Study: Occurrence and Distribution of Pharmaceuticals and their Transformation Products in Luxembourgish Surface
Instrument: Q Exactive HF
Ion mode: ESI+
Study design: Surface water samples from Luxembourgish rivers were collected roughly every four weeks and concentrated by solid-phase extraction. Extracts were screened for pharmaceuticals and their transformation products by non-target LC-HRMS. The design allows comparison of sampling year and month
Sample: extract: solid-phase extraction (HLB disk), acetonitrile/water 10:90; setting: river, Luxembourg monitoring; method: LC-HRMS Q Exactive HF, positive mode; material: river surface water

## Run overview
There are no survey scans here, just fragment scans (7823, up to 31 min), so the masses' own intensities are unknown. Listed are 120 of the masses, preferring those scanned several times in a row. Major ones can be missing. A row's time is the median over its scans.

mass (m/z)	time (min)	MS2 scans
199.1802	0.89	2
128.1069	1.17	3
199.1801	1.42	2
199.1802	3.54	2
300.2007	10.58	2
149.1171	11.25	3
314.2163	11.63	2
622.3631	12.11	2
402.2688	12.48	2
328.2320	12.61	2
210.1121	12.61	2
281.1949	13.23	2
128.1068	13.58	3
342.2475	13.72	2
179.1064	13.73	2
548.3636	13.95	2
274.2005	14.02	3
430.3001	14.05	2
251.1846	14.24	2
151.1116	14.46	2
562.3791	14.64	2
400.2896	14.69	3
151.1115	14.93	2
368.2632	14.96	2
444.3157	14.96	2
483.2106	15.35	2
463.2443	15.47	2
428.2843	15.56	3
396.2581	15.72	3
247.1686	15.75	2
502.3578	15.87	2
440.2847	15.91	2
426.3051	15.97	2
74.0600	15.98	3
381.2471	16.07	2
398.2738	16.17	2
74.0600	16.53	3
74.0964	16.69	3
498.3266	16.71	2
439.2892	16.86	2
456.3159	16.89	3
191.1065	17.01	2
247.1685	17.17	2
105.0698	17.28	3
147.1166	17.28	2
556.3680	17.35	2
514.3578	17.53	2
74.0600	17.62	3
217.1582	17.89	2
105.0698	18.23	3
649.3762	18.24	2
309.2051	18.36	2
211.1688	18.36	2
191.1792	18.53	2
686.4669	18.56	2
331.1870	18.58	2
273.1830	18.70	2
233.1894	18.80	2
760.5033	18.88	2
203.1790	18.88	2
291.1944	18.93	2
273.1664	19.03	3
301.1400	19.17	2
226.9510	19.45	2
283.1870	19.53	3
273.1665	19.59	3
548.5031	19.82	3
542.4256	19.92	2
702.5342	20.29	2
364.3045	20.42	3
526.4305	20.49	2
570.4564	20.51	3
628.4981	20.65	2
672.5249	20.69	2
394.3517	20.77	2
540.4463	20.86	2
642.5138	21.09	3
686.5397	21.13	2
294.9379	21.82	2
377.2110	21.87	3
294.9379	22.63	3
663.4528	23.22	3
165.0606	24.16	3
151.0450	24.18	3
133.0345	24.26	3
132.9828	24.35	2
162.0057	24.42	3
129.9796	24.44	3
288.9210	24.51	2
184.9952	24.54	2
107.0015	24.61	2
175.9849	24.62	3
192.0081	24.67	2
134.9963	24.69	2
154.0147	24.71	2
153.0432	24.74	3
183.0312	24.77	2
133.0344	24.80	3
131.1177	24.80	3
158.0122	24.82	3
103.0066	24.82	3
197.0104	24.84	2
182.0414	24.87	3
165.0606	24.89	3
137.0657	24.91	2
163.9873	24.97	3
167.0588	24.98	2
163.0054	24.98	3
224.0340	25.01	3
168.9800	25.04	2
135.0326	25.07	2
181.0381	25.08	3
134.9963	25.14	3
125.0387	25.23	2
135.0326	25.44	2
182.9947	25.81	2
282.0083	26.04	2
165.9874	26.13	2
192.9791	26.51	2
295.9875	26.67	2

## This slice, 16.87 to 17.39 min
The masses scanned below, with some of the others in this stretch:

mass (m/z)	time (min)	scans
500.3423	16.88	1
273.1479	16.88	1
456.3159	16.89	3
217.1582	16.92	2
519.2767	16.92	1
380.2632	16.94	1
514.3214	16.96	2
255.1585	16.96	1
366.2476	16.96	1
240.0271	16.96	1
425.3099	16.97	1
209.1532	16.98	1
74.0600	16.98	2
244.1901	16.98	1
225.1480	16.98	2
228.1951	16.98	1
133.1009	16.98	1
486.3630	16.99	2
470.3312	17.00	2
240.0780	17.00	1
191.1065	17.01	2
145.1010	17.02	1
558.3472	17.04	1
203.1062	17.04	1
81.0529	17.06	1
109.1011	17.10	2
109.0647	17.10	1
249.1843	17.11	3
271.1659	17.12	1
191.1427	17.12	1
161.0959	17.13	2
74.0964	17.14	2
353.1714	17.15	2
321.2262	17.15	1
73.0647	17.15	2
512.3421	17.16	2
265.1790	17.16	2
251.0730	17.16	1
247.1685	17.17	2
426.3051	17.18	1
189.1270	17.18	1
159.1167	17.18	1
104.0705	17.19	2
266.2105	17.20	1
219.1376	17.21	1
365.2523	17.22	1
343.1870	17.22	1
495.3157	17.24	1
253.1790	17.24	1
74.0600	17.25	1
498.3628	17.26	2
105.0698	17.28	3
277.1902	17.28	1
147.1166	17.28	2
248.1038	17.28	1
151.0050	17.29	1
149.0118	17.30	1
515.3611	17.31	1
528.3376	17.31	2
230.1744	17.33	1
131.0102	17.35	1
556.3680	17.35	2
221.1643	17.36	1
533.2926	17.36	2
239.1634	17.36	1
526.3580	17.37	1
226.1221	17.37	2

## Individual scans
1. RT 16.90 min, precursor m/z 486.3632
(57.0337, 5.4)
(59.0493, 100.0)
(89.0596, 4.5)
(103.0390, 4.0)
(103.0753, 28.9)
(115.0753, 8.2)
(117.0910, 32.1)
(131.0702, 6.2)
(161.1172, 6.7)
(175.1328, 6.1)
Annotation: C23H52NO9+; most likely C23H48O9 as [M+NH4]+. No structure assigned.
Ranked candidates for C23H48O9 [M+NH4]+: CC(O)COC(C)COC(C)COC(C)COC(C)COC(C)COC(C)COCCO (in silico): 0.09 | CC(CO)OCC(C)OCC(C)OCC(C)OCC(C)OCC(C)OCC(C)OCCO (in silico): 0.03 | none of these: 0.88

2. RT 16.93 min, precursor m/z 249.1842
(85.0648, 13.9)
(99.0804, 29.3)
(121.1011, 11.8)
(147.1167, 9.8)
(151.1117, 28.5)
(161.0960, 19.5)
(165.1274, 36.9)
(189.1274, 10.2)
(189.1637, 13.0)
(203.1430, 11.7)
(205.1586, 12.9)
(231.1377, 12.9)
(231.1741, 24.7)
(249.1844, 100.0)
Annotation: Assigned ions: 165.1274 C11H17O+, 99.0804 C6H11O+. The ion is C16H25O2+.

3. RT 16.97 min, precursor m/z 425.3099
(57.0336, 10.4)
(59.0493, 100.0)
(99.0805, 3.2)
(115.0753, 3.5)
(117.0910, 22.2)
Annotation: Putatively PPG (7) (C21H44O8, [M+H]+): CC(O)COC(C)COC(C)COC(C)COC(C)COC(C)COC(C)CO Stereochemistry is not determined. Class: Organooxygen compounds.

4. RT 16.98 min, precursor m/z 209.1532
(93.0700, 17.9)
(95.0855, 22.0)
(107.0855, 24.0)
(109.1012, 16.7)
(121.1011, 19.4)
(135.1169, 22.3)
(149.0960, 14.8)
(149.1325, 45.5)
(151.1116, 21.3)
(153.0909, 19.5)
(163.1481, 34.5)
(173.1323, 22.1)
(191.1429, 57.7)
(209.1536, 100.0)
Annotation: The ion is C13H21O2+.

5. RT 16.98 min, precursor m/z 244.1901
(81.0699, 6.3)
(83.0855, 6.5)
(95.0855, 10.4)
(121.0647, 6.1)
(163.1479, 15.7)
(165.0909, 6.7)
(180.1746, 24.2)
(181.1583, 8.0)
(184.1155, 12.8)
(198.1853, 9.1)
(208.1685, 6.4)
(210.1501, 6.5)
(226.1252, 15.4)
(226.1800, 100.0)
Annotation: Fragment formulas: 226.1800 C13H24NO2+, 180.1746 C12H22N+, 163.1479 C12H19+, 95.0855 C7H11+. C13H26NO3+; most likely C13H25NO3 as [M+H]+. No structure assigned.
Ranked candidates for C13H25NO3 [M+H]+: N-Undecanoylglycine, CCCCCCCCCCC(=O)NCC(=O)O: 0.12 | 13-amino-13-oxotridecanoic acid, NC(=O)CCCCCCCCCCCC(=O)O (in silico): 0.11 | none of these: 0.77

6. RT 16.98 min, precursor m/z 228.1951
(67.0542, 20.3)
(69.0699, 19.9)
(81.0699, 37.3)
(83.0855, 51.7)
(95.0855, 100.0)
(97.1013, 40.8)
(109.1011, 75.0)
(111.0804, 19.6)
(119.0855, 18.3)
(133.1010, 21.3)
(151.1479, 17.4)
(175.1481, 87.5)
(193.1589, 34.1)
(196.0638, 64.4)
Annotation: Assigned product ions: 175.1481 C13H19+, 109.1011 C8H13+, 95.0855 C7H11+. The ion is C13H26NO2+. Class: Fatty Acyls.

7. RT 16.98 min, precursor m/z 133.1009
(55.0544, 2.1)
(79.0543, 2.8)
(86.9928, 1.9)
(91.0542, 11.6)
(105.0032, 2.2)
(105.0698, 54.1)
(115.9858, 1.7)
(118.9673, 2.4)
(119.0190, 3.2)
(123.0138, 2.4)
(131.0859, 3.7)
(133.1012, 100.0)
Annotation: Fragments: 105.0698 C8H9+, 91.0542 C7H7+, 79.0543 C6H7+. The ion is C10H13+.

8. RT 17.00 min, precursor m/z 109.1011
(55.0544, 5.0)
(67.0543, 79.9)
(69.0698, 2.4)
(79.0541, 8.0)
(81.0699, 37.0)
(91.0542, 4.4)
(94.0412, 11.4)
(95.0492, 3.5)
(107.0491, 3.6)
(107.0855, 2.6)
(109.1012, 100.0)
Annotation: The ion is C8H13+. Possibly formed in the source.

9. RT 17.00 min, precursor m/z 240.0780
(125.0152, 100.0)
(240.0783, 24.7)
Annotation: The ion is C12H15ClNO2+. Class: Benzene and substituted derivatives.

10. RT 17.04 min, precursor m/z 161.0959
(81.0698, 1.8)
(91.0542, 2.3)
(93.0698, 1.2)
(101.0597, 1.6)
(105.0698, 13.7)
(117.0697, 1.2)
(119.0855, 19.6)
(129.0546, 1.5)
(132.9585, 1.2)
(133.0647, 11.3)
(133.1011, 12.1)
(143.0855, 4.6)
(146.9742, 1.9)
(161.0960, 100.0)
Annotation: The ion is C11H13O+.

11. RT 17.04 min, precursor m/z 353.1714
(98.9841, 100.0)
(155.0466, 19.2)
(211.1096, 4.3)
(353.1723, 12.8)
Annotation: The ion is C20H26NaO4+. This ion alone may not settle the call.

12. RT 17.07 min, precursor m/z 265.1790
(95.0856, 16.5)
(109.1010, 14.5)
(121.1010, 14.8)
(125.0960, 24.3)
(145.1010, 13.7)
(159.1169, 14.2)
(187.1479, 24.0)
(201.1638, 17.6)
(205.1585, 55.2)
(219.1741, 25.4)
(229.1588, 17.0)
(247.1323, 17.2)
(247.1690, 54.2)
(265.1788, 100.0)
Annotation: The ion is C16H25O3+.

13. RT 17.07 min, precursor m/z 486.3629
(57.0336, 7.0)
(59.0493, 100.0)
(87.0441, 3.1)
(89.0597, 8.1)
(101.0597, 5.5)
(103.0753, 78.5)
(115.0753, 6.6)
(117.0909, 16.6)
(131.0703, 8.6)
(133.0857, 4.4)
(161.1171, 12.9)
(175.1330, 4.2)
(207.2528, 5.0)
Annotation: Assigned product ions: 103.0753 C5H11O2+, 59.0493 C3H7O+. C23H52NO9+; most likely C23H48O9 as [M+NH4]+. No structure assigned. Class: Organooxygen compounds.
Ranked candidates for C23H48O9 [M+NH4]+: CC(O)COC(C)COC(C)COC(C)COC(C)COC(C)COC(C)COCCO (in silico): 0.09 | CC(CO)OCC(C)OCC(C)OCC(C)OCC(C)OCC(C)OCC(C)OCCO (in silico): 0.03 | none of these: 0.88

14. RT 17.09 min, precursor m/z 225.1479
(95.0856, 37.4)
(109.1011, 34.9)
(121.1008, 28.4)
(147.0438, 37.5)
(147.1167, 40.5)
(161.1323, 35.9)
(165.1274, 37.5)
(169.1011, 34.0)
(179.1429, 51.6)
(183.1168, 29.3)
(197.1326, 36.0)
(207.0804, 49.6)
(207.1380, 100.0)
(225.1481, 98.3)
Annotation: The ion is C13H21O3+.
Ranked candidates for C13H20O3 [M+H]+: Methyl jasmonate, CCC=CCC1C(=O)CCC1CC(=O)OC: 0.07 | Cadopherone D, CCC(C)C1=C2C(=O)OCC2C(C)C(C)O1: 0.06 | Cadopherone A, CCC(C)C1=C2C(=O)OC(C)C(C)C2CO1: 0.03 | none of these: 0.84

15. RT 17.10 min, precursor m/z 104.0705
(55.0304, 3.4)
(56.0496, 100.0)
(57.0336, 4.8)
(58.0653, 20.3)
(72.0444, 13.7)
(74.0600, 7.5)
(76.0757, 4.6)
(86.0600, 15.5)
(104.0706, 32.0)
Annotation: Peaks explained: 58.0653 C3H8N+, 56.0496 C3H6N+. The ion is C4H10NO2+.

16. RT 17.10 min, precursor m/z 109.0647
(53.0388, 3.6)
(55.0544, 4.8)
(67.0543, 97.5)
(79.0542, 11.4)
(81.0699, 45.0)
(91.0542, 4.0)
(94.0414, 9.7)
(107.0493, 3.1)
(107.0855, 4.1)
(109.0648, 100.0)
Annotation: Fragments: 91.0542 C7H7+, 81.0699 C6H9+, 79.0542 C6H7+, 67.0543 C5H7+, 55.0544 C4H7+. The ion is C7H9O+.

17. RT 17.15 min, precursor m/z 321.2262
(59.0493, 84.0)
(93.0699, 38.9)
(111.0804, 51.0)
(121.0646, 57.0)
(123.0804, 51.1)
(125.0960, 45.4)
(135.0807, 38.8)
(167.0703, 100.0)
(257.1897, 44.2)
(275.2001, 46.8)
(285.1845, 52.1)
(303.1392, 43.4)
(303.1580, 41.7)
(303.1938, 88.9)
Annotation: Best ion formula, uncertain: C16H33O6+. The call may need more than this one scan.

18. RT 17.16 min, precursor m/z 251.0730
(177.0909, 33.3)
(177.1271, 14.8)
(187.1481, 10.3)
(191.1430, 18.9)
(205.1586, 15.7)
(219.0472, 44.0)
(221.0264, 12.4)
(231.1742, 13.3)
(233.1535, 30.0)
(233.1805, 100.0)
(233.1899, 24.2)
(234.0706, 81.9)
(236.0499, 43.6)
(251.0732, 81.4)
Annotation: Neutral losses: CH4O to 219.0472.

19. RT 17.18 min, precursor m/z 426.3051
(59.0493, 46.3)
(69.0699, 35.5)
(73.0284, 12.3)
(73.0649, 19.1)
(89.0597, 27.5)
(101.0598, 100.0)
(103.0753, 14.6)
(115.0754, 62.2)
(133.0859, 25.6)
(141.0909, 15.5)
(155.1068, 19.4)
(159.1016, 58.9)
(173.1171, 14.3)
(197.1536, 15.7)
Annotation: Tentative formulas, best first: C20H44NO8+, score 0.49. Small ions: 155.1068 C9H15O2+, 101.0598 C5H9O2+, 89.0597 C4H9O2+, 69.0699 C5H9+, 59.0493 C3H7O+. Possible markers: 89.0597 (polyethylene glycol unit).

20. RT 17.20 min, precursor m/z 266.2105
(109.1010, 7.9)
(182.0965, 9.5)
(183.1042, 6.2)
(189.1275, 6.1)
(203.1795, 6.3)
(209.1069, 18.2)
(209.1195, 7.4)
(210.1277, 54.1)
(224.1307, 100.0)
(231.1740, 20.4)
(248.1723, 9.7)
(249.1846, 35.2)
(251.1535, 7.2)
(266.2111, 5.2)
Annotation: Best ion formula, uncertain: C16H28NO2+. Much of the strong signal is not assigned to this ion.

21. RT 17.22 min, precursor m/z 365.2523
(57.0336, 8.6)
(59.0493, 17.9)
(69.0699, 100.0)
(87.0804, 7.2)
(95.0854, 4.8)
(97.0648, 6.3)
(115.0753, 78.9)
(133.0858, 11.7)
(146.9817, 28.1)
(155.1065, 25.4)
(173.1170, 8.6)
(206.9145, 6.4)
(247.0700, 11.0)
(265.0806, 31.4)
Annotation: Small ions: 69.0699 C5H9+, 59.0493 C3H7O+, 57.0336 C3H5O+.

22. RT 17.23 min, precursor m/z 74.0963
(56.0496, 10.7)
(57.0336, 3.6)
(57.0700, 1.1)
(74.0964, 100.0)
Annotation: Best ion formula, uncertain: C4H12N+.

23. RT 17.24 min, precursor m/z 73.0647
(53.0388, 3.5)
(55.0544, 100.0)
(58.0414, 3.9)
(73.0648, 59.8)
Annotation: C4H9O+; most likely C4H8O as [M+H]+. No structure assigned. Class: Organooxygen compounds.
Ranked candidates for C4H8O [M+H]+: Butanone, CCC(C)=O: 0.47 | 2-methylpropanal, CC(C)C=O: 0.11 | none of these: 0.42

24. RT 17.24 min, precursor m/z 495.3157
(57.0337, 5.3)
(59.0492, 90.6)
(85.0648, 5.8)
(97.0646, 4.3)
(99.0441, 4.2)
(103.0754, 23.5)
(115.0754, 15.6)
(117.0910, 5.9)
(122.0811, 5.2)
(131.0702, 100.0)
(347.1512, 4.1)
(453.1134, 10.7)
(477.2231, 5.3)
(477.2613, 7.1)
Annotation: Best ion formula, uncertain: C24H47O10+. This ion alone may not settle the call.

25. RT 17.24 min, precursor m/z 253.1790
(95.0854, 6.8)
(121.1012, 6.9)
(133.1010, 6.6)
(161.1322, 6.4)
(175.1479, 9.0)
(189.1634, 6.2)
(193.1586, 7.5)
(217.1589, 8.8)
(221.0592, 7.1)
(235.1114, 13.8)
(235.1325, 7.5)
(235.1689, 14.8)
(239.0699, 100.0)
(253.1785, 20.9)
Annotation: Assigned product ions: 235.1689 C15H23O2+, 217.1589 C15H21O+, 193.1586 C13H21O+, 175.1479 C13H19+. Best ion formula, uncertain: C15H25O3+.

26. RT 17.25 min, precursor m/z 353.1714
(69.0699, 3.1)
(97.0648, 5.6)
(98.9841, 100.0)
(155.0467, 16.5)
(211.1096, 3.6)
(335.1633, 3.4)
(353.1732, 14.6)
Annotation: Tentative formulas, best first: C15H30O7P+, score 0.73; C20H26NaO4+, score 0.10. Top candidate: [M+H]+ of C15H29O7P.

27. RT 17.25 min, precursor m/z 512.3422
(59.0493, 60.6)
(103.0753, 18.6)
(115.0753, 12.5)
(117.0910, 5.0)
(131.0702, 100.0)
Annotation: Best ion formula, uncertain: C24H50NO10+.

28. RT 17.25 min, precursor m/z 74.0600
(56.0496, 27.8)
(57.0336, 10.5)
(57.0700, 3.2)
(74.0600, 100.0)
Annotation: C3H8NO+; most likely C3H7NO as [M+H]+. No structure assigned.
Ranked candidates for C3H7NO [M+H]+: Aminoacetone, CC(=O)CN: 0.32 | none of these: 0.68

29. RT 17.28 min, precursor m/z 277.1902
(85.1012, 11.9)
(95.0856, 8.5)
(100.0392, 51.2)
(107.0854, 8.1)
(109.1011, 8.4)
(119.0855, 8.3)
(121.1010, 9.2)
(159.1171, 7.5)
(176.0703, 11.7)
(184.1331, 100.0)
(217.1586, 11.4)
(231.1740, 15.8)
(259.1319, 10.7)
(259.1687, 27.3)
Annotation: C16H25N2O2+; most likely C16H24N2O2 as [M+H]+. No structure assigned. Class: Benzene and substituted derivatives.
Ranked candidates for C16H24N2O2 [M+H]+: N-hexyl-N'-phenylbutanediamide, CCCCCCNC(=O)CCC(=O)Nc1ccccc1: 0.31 | none of these: 0.69

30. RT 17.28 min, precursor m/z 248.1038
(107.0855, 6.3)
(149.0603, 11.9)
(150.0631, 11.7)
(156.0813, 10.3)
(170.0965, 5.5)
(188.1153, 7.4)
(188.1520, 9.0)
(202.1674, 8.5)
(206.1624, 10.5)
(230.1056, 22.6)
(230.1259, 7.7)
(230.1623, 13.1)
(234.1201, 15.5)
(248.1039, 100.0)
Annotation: The ion is C15H15NNaO+. This ion alone may not settle the call.

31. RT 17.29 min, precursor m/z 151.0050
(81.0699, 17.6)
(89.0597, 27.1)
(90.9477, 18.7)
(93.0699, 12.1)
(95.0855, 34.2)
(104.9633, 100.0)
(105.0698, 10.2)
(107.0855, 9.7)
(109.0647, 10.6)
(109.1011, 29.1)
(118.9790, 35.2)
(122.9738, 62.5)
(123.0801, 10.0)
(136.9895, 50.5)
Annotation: Likely inorganic or metal-containing ion.

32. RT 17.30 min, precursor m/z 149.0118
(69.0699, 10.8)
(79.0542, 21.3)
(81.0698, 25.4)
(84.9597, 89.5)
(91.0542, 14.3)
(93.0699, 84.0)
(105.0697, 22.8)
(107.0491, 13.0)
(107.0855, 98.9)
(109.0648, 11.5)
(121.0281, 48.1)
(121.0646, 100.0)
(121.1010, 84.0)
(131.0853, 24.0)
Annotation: No confident match or formula.

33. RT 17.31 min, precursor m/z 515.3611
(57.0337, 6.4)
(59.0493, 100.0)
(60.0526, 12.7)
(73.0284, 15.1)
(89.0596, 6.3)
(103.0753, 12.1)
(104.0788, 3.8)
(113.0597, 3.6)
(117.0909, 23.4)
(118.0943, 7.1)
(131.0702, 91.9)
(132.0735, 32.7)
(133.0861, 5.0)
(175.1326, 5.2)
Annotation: Best ion formula, uncertain: C24H52NO10+. What was isolated is the M+1 isotope of that ion.

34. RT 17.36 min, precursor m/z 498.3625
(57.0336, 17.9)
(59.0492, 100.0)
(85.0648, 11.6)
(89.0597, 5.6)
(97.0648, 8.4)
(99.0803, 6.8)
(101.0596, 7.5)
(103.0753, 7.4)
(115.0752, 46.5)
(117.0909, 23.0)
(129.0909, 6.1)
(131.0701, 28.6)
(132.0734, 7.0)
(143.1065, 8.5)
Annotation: C24H52NO9+; most likely C24H48O9 as [M+NH4]+. No structure assigned. Class: Organooxygen compounds.

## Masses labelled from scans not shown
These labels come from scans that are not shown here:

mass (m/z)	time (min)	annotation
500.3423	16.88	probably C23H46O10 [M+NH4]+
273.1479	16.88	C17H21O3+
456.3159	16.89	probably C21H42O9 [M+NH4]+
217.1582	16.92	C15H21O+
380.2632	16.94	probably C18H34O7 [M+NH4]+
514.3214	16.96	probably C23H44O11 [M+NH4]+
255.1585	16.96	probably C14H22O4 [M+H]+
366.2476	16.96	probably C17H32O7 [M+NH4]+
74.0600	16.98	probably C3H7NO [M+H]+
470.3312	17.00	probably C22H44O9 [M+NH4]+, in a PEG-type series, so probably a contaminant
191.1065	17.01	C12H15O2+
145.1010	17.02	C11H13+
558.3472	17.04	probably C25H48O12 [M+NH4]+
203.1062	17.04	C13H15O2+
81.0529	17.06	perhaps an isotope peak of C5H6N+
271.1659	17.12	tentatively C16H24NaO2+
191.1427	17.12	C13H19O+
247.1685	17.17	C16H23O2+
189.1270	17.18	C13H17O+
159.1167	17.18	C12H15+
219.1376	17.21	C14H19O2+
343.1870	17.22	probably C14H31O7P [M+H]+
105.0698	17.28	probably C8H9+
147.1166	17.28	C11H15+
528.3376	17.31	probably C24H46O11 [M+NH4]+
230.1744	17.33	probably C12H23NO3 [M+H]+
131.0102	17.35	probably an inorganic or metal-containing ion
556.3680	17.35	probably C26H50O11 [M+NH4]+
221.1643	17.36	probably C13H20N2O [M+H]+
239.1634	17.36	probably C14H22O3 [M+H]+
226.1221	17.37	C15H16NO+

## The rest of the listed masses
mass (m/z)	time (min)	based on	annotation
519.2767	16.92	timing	probably [M+Na]+ of the molecule that gives 514.3214 (C23H44O11)
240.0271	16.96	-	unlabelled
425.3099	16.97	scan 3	putatively PPG (7), C21H44O8 [M+H]+, usually a lab contaminant
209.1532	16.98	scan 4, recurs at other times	C13H21O2+ (perhaps background, or a peak's tail)
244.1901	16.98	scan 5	probably C13H25NO3 [M+H]+
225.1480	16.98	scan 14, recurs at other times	C13H21O3+ (perhaps background, or a peak's tail)
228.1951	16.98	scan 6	C13H26NO2+
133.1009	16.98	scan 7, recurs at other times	C10H13+ (perhaps background, or a peak's tail)
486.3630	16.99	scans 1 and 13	probably C23H48O9 [M+NH4]+
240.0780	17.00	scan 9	C12H15ClNO2+
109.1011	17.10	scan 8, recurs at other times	C8H13+ (perhaps background, or a peak's tail)
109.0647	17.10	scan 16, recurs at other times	C7H9O+ (perhaps background, or a peak's tail)
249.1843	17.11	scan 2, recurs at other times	C16H25O2+ (perhaps background, or a peak's tail)
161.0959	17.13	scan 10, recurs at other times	C11H13O+ (perhaps background, or a peak's tail)
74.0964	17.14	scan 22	tentatively C4H12N+
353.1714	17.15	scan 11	probably C20H26NaO4+
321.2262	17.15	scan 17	tentatively C16H33O6+
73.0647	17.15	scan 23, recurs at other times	probably C4H8O [M+H]+ (perhaps background, or a peak's tail)
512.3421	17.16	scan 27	tentatively C24H50NO10+
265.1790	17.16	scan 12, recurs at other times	C16H25O3+ (perhaps background, or a peak's tail)
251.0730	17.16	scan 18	unlabelled
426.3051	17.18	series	probably an ethoxylated polymer, in a series with steps of C2H4O
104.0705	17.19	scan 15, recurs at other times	C4H10NO2+ (perhaps background, or a peak's tail)
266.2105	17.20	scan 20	tentatively C16H28NO2+ (the spectrum may be mixed)
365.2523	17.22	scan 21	unlabelled
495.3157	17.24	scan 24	tentatively C24H47O10+
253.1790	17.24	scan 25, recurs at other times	tentatively C15H25O3+ (perhaps background, or a peak's tail)
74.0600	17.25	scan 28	probably C3H7NO [M+H]+
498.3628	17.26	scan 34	probably C24H48O9 [M+NH4]+, in a PEG-type series, so probably a contaminant
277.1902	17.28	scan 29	probably C16H24N2O2 [M+H]+
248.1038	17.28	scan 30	probably C15H15NNaO+
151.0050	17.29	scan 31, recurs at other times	probably an inorganic or metal-containing ion (perhaps background, or a peak's tail)
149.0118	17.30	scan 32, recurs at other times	unlabelled (perhaps background, or a peak's tail)
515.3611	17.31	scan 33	perhaps an isotope peak of C24H52NO10+
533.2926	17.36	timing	probably [M+Na]+ of the molecule that gives 528.3376 (C24H46O11)
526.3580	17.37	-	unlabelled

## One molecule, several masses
- At 16.96 min, 2 masses probably come from one molecule, C23H44O11: 514.3214 [M+NH4]+ and 519.2767 [M+Na]+.
- At 17.31 min, 2 masses probably come from one molecule, C24H46O11: 528.3376 [M+NH4]+ and 533.2926 [M+Na]+.